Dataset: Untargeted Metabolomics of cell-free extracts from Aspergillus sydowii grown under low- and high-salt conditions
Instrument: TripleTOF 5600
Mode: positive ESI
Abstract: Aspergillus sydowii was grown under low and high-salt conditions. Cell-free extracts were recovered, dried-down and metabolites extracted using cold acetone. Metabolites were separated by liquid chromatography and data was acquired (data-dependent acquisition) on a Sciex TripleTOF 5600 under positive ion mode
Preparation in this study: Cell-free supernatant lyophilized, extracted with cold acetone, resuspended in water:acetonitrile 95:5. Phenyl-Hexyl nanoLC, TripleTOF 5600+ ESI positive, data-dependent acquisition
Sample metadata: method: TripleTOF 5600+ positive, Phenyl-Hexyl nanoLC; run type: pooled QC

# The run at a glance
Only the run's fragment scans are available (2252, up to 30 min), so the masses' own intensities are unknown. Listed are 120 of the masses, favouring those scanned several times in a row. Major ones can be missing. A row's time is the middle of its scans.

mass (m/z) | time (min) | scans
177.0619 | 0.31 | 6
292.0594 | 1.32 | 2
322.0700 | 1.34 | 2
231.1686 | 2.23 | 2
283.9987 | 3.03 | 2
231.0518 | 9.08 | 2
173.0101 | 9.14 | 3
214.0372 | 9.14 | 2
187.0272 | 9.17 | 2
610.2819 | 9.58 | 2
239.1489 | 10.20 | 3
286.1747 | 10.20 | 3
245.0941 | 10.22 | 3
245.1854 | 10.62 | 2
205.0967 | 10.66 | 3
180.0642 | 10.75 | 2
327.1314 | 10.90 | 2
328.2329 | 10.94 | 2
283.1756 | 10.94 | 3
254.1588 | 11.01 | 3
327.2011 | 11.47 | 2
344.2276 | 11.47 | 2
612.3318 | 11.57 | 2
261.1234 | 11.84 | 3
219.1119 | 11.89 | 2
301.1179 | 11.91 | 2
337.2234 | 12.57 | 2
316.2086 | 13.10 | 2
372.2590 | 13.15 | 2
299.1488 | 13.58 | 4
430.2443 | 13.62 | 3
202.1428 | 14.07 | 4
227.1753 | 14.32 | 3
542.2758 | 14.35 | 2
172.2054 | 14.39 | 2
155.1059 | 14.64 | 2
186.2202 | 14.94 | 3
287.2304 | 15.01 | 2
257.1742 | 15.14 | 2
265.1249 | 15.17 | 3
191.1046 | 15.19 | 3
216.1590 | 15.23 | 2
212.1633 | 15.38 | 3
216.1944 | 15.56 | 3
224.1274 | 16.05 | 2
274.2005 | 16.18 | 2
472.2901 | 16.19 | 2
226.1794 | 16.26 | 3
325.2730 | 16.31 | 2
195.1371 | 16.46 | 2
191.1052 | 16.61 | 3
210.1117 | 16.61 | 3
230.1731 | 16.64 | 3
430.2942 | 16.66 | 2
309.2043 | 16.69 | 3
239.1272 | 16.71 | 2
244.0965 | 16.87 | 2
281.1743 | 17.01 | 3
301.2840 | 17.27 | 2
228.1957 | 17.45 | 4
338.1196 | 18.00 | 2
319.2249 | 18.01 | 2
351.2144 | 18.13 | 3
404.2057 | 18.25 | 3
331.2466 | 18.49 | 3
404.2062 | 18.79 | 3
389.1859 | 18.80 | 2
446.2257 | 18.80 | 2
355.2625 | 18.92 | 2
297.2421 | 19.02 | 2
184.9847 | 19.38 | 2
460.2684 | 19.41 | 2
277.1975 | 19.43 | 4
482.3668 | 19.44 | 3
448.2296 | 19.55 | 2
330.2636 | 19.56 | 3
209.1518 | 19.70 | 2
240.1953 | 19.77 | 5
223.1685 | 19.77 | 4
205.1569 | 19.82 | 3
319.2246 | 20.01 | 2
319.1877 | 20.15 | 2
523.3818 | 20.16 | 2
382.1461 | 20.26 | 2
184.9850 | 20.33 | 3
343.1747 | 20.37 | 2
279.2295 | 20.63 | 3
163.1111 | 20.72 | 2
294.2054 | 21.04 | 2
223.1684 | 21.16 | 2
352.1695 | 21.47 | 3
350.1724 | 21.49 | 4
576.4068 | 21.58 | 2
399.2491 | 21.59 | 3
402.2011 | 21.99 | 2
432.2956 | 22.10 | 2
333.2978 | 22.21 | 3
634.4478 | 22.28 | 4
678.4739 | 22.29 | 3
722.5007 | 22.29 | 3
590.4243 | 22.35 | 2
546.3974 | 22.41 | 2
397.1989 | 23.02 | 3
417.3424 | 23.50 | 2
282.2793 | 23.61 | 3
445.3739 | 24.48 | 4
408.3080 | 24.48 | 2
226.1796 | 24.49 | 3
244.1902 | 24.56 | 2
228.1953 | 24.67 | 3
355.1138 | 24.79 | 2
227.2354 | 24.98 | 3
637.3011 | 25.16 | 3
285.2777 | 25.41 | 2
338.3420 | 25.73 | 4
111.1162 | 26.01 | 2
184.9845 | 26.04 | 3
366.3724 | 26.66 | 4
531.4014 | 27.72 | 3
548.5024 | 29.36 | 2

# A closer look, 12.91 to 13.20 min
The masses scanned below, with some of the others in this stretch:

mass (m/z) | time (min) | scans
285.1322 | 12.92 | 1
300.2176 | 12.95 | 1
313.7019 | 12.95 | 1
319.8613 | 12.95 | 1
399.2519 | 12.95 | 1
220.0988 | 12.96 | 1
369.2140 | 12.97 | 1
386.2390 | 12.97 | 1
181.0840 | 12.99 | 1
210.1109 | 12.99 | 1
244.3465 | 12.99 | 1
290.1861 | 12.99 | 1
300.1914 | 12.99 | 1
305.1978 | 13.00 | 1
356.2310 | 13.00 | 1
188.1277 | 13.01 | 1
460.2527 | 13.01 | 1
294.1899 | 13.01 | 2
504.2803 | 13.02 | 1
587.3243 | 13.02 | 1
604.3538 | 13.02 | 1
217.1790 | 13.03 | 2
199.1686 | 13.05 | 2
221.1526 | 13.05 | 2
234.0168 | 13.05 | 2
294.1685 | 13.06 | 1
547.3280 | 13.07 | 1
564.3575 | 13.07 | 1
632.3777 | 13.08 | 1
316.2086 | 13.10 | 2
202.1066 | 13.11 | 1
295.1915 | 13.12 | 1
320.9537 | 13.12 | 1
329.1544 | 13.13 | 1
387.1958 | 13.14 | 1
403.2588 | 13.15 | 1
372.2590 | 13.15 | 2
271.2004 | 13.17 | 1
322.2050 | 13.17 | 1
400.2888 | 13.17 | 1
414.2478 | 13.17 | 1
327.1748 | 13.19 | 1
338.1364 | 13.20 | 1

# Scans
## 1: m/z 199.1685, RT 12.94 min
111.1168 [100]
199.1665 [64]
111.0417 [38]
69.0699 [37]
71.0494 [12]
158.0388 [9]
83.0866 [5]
Fragments with one fitting formula: 111.1168 C8H15+, 69.0699 C5H9+.

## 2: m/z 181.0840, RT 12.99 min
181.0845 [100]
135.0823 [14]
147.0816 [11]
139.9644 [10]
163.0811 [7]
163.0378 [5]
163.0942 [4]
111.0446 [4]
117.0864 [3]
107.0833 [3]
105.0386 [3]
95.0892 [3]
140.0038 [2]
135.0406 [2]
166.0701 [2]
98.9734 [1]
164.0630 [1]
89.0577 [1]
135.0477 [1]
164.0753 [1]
Best ion formula, uncertain: C10H13O3+. Another ion of the same compound would help confirm this.

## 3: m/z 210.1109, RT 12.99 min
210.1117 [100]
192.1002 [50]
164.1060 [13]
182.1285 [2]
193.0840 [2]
Best ion formula, uncertain: C11H16NO3+. This scan alone may not settle the call.

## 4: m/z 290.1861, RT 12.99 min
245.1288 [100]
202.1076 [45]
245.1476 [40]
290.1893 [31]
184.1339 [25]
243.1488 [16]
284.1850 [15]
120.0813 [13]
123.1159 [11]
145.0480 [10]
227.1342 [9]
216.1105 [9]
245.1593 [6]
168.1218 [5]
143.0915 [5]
Mass differences fit C2H7N to 245.1288. Fragments with one fitting formula: 120.0813 C8H10N+.

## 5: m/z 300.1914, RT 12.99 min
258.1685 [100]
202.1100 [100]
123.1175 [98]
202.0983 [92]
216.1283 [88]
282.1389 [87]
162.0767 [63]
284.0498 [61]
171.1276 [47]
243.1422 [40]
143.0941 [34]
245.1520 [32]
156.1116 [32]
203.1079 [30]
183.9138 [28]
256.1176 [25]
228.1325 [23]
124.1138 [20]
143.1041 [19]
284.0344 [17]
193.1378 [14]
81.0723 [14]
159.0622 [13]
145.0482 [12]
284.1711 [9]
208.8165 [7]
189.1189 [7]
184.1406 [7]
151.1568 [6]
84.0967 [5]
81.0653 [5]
Candidate ion formulas, none certain: C14H26N3O4+ 0.14. Fragments with one fitting formula: 123.1175 C9H15+.

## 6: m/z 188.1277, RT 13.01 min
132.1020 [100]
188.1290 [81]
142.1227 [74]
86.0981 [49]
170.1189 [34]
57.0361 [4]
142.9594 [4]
C9H18NO3+; most likely C9H17NO3 as [M+H]+. No structure assigned. Class: Carboxylic acids and derivatives.
Assigned peaks: m/z 188.1290 precursor | m/z 170.1189 C9H16NO2+ | m/z 142.1227 C8H16NO+ | m/z 132.1020 C6H14NO2+

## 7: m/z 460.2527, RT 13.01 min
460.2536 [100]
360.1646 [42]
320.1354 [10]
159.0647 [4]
Candidate ion formulas, none certain: C22H38NO9+ 0.38.

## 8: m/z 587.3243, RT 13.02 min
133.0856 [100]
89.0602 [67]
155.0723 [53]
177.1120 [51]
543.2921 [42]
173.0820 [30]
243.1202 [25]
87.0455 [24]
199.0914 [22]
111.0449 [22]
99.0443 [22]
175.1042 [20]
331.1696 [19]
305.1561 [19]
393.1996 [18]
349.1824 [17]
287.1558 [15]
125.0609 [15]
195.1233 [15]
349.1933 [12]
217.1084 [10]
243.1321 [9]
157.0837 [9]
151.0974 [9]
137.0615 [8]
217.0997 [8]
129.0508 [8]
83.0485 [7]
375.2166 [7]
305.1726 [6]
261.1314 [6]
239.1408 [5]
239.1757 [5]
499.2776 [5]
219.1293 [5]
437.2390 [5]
C26H51O14+; most likely C26H50O14 as [M+H]+. No structure assigned. This scan alone may not settle the call.
Assigned peaks: m/z 499.2776 C22H43O12+ | m/z 437.2390 C20H37O10+ | m/z 305.1726 C18H25O4+ | m/z 305.1561 C21H21O2+ | m/z 261.1314 C12H21O6+ | m/z 217.1084 C10H17O5+ | m/z 217.0997 C17H13+ | m/z 195.1233 C8H19O5+ | m/z 177.1120 C8H17O4+ | m/z 173.0820 C8H13O4+ | m/z 151.0974 C6H15O4+ | m/z 133.0856 C6H13O3+ | m/z 125.0609 C7H9O2+ | m/z 111.0449 C6H7O2+ | m/z 99.0443 C5H7O2+ | m/z 89.0602 C4H9O2+ | m/z 83.0485 C5H7O+

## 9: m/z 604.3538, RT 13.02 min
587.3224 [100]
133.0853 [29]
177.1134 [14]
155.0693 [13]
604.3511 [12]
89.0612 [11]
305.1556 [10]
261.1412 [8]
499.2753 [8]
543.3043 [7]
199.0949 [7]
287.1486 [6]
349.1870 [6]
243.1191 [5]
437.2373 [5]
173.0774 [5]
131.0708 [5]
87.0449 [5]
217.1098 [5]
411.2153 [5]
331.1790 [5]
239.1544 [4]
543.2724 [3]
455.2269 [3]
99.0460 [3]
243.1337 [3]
Comes out with scan 8, and the two masses fit one molecule, C26H50O14, as [M+H]+ there and [M+NH4]+ here. That would make the ion C26H54NO14+.
Assigned peaks: m/z 604.3511 precursor | m/z 587.3224 C26H51O14+ | m/z 543.3043 C24H47O13+ | m/z 499.2753 C22H43O12+ | m/z 305.1556 C21H21O2+ | m/z 287.1486 C14H23O6+ | m/z 199.0949 C10H15O4+ | m/z 177.1134 C8H17O4+ | m/z 155.0693 C8H11O3+ | m/z 133.0853 C6H13O3+ | m/z 131.0708 C6H11O3+ | m/z 87.0449 C4H7O2+

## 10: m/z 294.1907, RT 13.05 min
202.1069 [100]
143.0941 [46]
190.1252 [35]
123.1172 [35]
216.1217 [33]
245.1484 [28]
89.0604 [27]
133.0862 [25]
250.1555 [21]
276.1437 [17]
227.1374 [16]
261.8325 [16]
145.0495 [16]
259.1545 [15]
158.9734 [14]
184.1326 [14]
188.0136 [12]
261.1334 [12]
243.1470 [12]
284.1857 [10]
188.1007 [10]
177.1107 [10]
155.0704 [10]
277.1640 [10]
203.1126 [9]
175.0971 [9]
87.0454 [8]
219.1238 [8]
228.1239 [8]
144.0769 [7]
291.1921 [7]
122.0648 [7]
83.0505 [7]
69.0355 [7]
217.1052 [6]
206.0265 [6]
Mass differences fit H2O + NH3 to 259.1545. Fragments with one fitting formula: 123.1172 C9H15+, 89.0604 C4H9O2+, 87.0454 C4H7O2+, 83.0505 C5H7O+. Commonly read as 89.0604 (polyethylene glycol unit), though other structures fit.

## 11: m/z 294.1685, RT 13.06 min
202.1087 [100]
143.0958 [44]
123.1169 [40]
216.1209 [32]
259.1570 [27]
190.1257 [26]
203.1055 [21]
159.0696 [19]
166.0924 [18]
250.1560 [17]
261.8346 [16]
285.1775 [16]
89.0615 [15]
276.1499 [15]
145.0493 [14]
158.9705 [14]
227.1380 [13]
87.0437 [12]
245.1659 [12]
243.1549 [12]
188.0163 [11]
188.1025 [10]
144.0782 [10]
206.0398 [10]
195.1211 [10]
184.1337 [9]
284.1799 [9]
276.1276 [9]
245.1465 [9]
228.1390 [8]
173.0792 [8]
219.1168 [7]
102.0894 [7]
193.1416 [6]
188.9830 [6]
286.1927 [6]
Mass differences fit C6H6 to 216.1209, C3H9NO2 to 203.1055. Fragments with one fitting formula: 123.1169 C9H15+, 87.0437 C4H7O2+.

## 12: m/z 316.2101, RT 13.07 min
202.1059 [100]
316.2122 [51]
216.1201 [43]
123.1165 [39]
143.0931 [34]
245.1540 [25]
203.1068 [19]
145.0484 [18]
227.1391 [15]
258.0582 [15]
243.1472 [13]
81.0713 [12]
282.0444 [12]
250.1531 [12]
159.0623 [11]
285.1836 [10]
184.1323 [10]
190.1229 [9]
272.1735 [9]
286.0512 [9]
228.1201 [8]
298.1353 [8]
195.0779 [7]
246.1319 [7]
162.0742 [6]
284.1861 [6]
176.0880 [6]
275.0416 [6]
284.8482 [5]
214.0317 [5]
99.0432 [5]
Best ion formula, uncertain: C16H30NO5+. This spectrum alone may not be enough to confirm it.
Assigned peaks: m/z 316.2122 precursor | m/z 284.1861 C15H26NO4+ | m/z 246.1319 C11H20NO5+ | m/z 245.1540 C16H21O2+ | m/z 202.1059 C9H16NO4+ | m/z 184.1323 C10H18NO2+ | m/z 145.0484 C6H9O4+ | m/z 123.1165 C9H15+ | m/z 99.0432 C5H7O2+ | m/z 81.0713 C6H9+
Chance of each structure for C16H29NO5 [M+H]+: 0.44 COC(=O)CCC(=O)OCCN1C(C)(C)CC(O)CC1(C)C | 0.56 none of these

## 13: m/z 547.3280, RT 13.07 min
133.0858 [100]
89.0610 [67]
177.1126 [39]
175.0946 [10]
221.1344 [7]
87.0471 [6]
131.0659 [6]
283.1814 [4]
Tentatively dodecaethylene glycol, OCCOCCOCCOCCOCCOCCOCCOCCOCCOCCOCCOCCO (C24H50O13, [M+H]+). Class: Organooxygen compounds.
Assigned peaks: m/z 177.1126 C8H17O4+ | m/z 133.0858 C6H13O3+ | m/z 89.0610 C4H9O2+
Chance of each structure for C24H50O13 [M+H]+: 0.69 dodecaethylene glycol, OCCOCCOCCOCCOCCOCCOCCOCCOCCOCCOCCOCCO | 0.31 none of these

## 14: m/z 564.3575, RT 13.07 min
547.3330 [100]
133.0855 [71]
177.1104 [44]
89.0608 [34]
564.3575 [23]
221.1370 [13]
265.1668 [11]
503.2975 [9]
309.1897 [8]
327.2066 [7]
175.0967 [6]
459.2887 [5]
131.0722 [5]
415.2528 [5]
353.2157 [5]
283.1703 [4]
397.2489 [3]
Comes out with scan 13, and the two masses fit one molecule, C24H50O13, as [M+H]+ there and [M+NH4]+ here. Best structure, with high confidence: dodecaethylene glycol, OCCOCCOCCOCCOCCOCCOCCOCCOCCOCCOCCOCCO (C24H50O13, [M+NH4]+). Class: Organooxygen compounds.
Assigned peaks: m/z 564.3575 precursor | m/z 547.3330 C24H51O13+ | m/z 415.2528 C18H39O10+ | m/z 309.1897 C14H29O7+ | m/z 221.1370 C10H21O5+ | m/z 175.0967 C8H15O4+ | m/z 133.0855 C6H13O3+ | m/z 89.0608 C4H9O2+
Chance of each structure for C24H50O13 [M+NH4]+: 0.96 dodecaethylene glycol, OCCOCCOCCOCCOCCOCCOCCOCCOCCOCCOCCOCCO | 0.04 none of these

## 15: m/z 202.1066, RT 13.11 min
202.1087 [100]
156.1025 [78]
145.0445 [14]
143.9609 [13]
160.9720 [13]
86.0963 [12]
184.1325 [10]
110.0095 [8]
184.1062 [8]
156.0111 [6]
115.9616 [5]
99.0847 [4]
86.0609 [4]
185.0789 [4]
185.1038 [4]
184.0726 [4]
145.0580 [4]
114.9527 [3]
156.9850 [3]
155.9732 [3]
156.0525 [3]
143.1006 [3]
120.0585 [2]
C9H16NO4+; most likely C9H15NO4 as [M+H]+. No structure assigned. Class: Carboxylic acids and derivatives.
Assigned peaks: m/z 202.1087 precursor | m/z 156.1025 C8H14NO2+ | m/z 86.0963 C5H12N+ | m/z 86.0609 C4H8NO+

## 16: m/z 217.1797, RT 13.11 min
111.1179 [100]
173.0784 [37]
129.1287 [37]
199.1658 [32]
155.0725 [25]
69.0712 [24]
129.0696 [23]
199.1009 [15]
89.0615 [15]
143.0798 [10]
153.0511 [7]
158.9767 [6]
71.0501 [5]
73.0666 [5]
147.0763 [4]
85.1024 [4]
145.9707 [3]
C12H25O3+; most likely C12H24O3 as [M+H]+. No structure assigned.
Assigned peaks: m/z 129.1287 C8H17O+ | m/z 111.1179 C8H15+ | m/z 85.1024 C6H13+ | m/z 71.0501 C4H7O+ | m/z 69.0712 C5H9+
Chance of each structure for C12H24O3 [M+H]+: 0.20 CC(C)C(=O)OCC(C)(C)C(O)C(C)C | 0.03 3-hydroxy-2,4,4-trimethylpentyl 2-methylpropanoate, CC(C)C(=O)OCC(C)C(O)C(C)(C)C | 0.03 Propanoic acid, 2-methyl-, 2-ethyl-3-hydroxyhexyl ester, CCCC(O)C(CC)COC(=O)C(C)C | 0.74 none of these

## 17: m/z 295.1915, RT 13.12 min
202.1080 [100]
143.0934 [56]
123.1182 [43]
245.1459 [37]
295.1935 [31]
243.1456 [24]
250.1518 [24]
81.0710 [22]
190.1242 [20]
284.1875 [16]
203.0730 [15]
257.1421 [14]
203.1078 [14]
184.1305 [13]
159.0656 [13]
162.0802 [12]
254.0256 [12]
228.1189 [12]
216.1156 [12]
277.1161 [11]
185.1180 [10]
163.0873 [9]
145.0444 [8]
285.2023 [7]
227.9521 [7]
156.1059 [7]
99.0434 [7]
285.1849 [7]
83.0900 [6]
Fragments with one fitting formula: 123.1182 C9H15+, 81.0710 C6H9+.

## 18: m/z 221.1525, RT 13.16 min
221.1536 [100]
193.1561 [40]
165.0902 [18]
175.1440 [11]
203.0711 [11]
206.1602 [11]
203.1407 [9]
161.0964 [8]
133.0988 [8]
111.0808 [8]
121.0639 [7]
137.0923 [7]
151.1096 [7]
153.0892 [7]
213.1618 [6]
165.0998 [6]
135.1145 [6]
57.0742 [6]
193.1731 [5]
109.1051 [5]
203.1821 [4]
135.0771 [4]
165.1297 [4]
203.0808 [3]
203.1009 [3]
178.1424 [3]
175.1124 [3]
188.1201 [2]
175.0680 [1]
Ion formula C14H21O2+; adduct and structure open. This scan alone may not settle the call.

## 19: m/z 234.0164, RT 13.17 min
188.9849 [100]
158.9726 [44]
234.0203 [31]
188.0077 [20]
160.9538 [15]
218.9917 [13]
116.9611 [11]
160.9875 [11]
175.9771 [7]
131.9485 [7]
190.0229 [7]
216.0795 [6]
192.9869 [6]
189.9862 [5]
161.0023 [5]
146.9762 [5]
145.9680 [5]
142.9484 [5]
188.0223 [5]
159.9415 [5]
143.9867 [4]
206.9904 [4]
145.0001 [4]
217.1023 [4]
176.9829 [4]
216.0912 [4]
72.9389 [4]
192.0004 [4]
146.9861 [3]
Likely inorganic or metal-containing ion.

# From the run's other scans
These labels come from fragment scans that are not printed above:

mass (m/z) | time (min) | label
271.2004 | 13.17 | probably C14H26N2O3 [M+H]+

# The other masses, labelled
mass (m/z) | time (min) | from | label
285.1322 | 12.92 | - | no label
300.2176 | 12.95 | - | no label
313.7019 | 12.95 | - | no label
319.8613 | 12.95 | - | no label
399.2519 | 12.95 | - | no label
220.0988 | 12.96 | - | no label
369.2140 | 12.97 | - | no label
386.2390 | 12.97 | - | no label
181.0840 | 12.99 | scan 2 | tentatively C10H13O3+
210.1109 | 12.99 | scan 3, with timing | tentatively C11H16NO3+, though it may just be [M+Na]+ of the molecule that gives 188.1277 (C9H17NO3)
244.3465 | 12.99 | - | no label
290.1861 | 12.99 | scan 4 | no label
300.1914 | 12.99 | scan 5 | no label
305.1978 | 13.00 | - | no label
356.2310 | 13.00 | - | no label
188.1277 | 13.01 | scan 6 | probably C9H17NO3 [M+H]+
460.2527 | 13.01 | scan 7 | no label
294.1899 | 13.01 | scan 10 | no label
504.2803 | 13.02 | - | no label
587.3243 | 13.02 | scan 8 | probably C26H50O14 [M+H]+
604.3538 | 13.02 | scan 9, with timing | probably [M+NH4]+ of the molecule that gives 587.3243 (C26H50O14)
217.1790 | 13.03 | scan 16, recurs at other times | probably C12H24O3 [M+H]+ (perhaps background, or a peak's tail)
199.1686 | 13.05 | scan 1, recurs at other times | no label (perhaps background, or a peak's tail)
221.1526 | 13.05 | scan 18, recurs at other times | probably C14H21O2+ (perhaps background, or a peak's tail)
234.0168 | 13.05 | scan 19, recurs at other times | probably an inorganic or metal-containing ion (perhaps background, or a peak's tail)
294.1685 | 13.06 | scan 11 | no label
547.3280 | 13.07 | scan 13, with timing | probably [M+H]+ of the molecule that gives 564.3575 (dodecaethylene glycol), usually a lab contaminant
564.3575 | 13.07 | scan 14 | dodecaethylene glycol, C24H50O13 [M+NH4]+, usually a lab contaminant
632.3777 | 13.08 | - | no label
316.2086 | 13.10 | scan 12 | tentatively C16H30NO5+
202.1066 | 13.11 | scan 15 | probably C9H15NO4 [M+H]+
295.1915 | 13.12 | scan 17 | no label
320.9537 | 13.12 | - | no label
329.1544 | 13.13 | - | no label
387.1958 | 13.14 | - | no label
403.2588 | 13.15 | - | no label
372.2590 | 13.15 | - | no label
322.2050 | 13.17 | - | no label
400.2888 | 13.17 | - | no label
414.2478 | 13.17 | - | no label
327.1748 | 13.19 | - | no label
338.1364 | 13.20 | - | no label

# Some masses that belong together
- At 13.02 min, 2 masses probably come from one molecule, C26H50O14: 587.3243 [M+H]+ and 604.3538 [M+NH4]+.
- At 13.07 min, 2 masses probably come from one molecule, dodecaethylene glycol (C24H50O13), usually a lab contaminant: 564.3575 [M+NH4]+ and 547.3280 [M+H]+.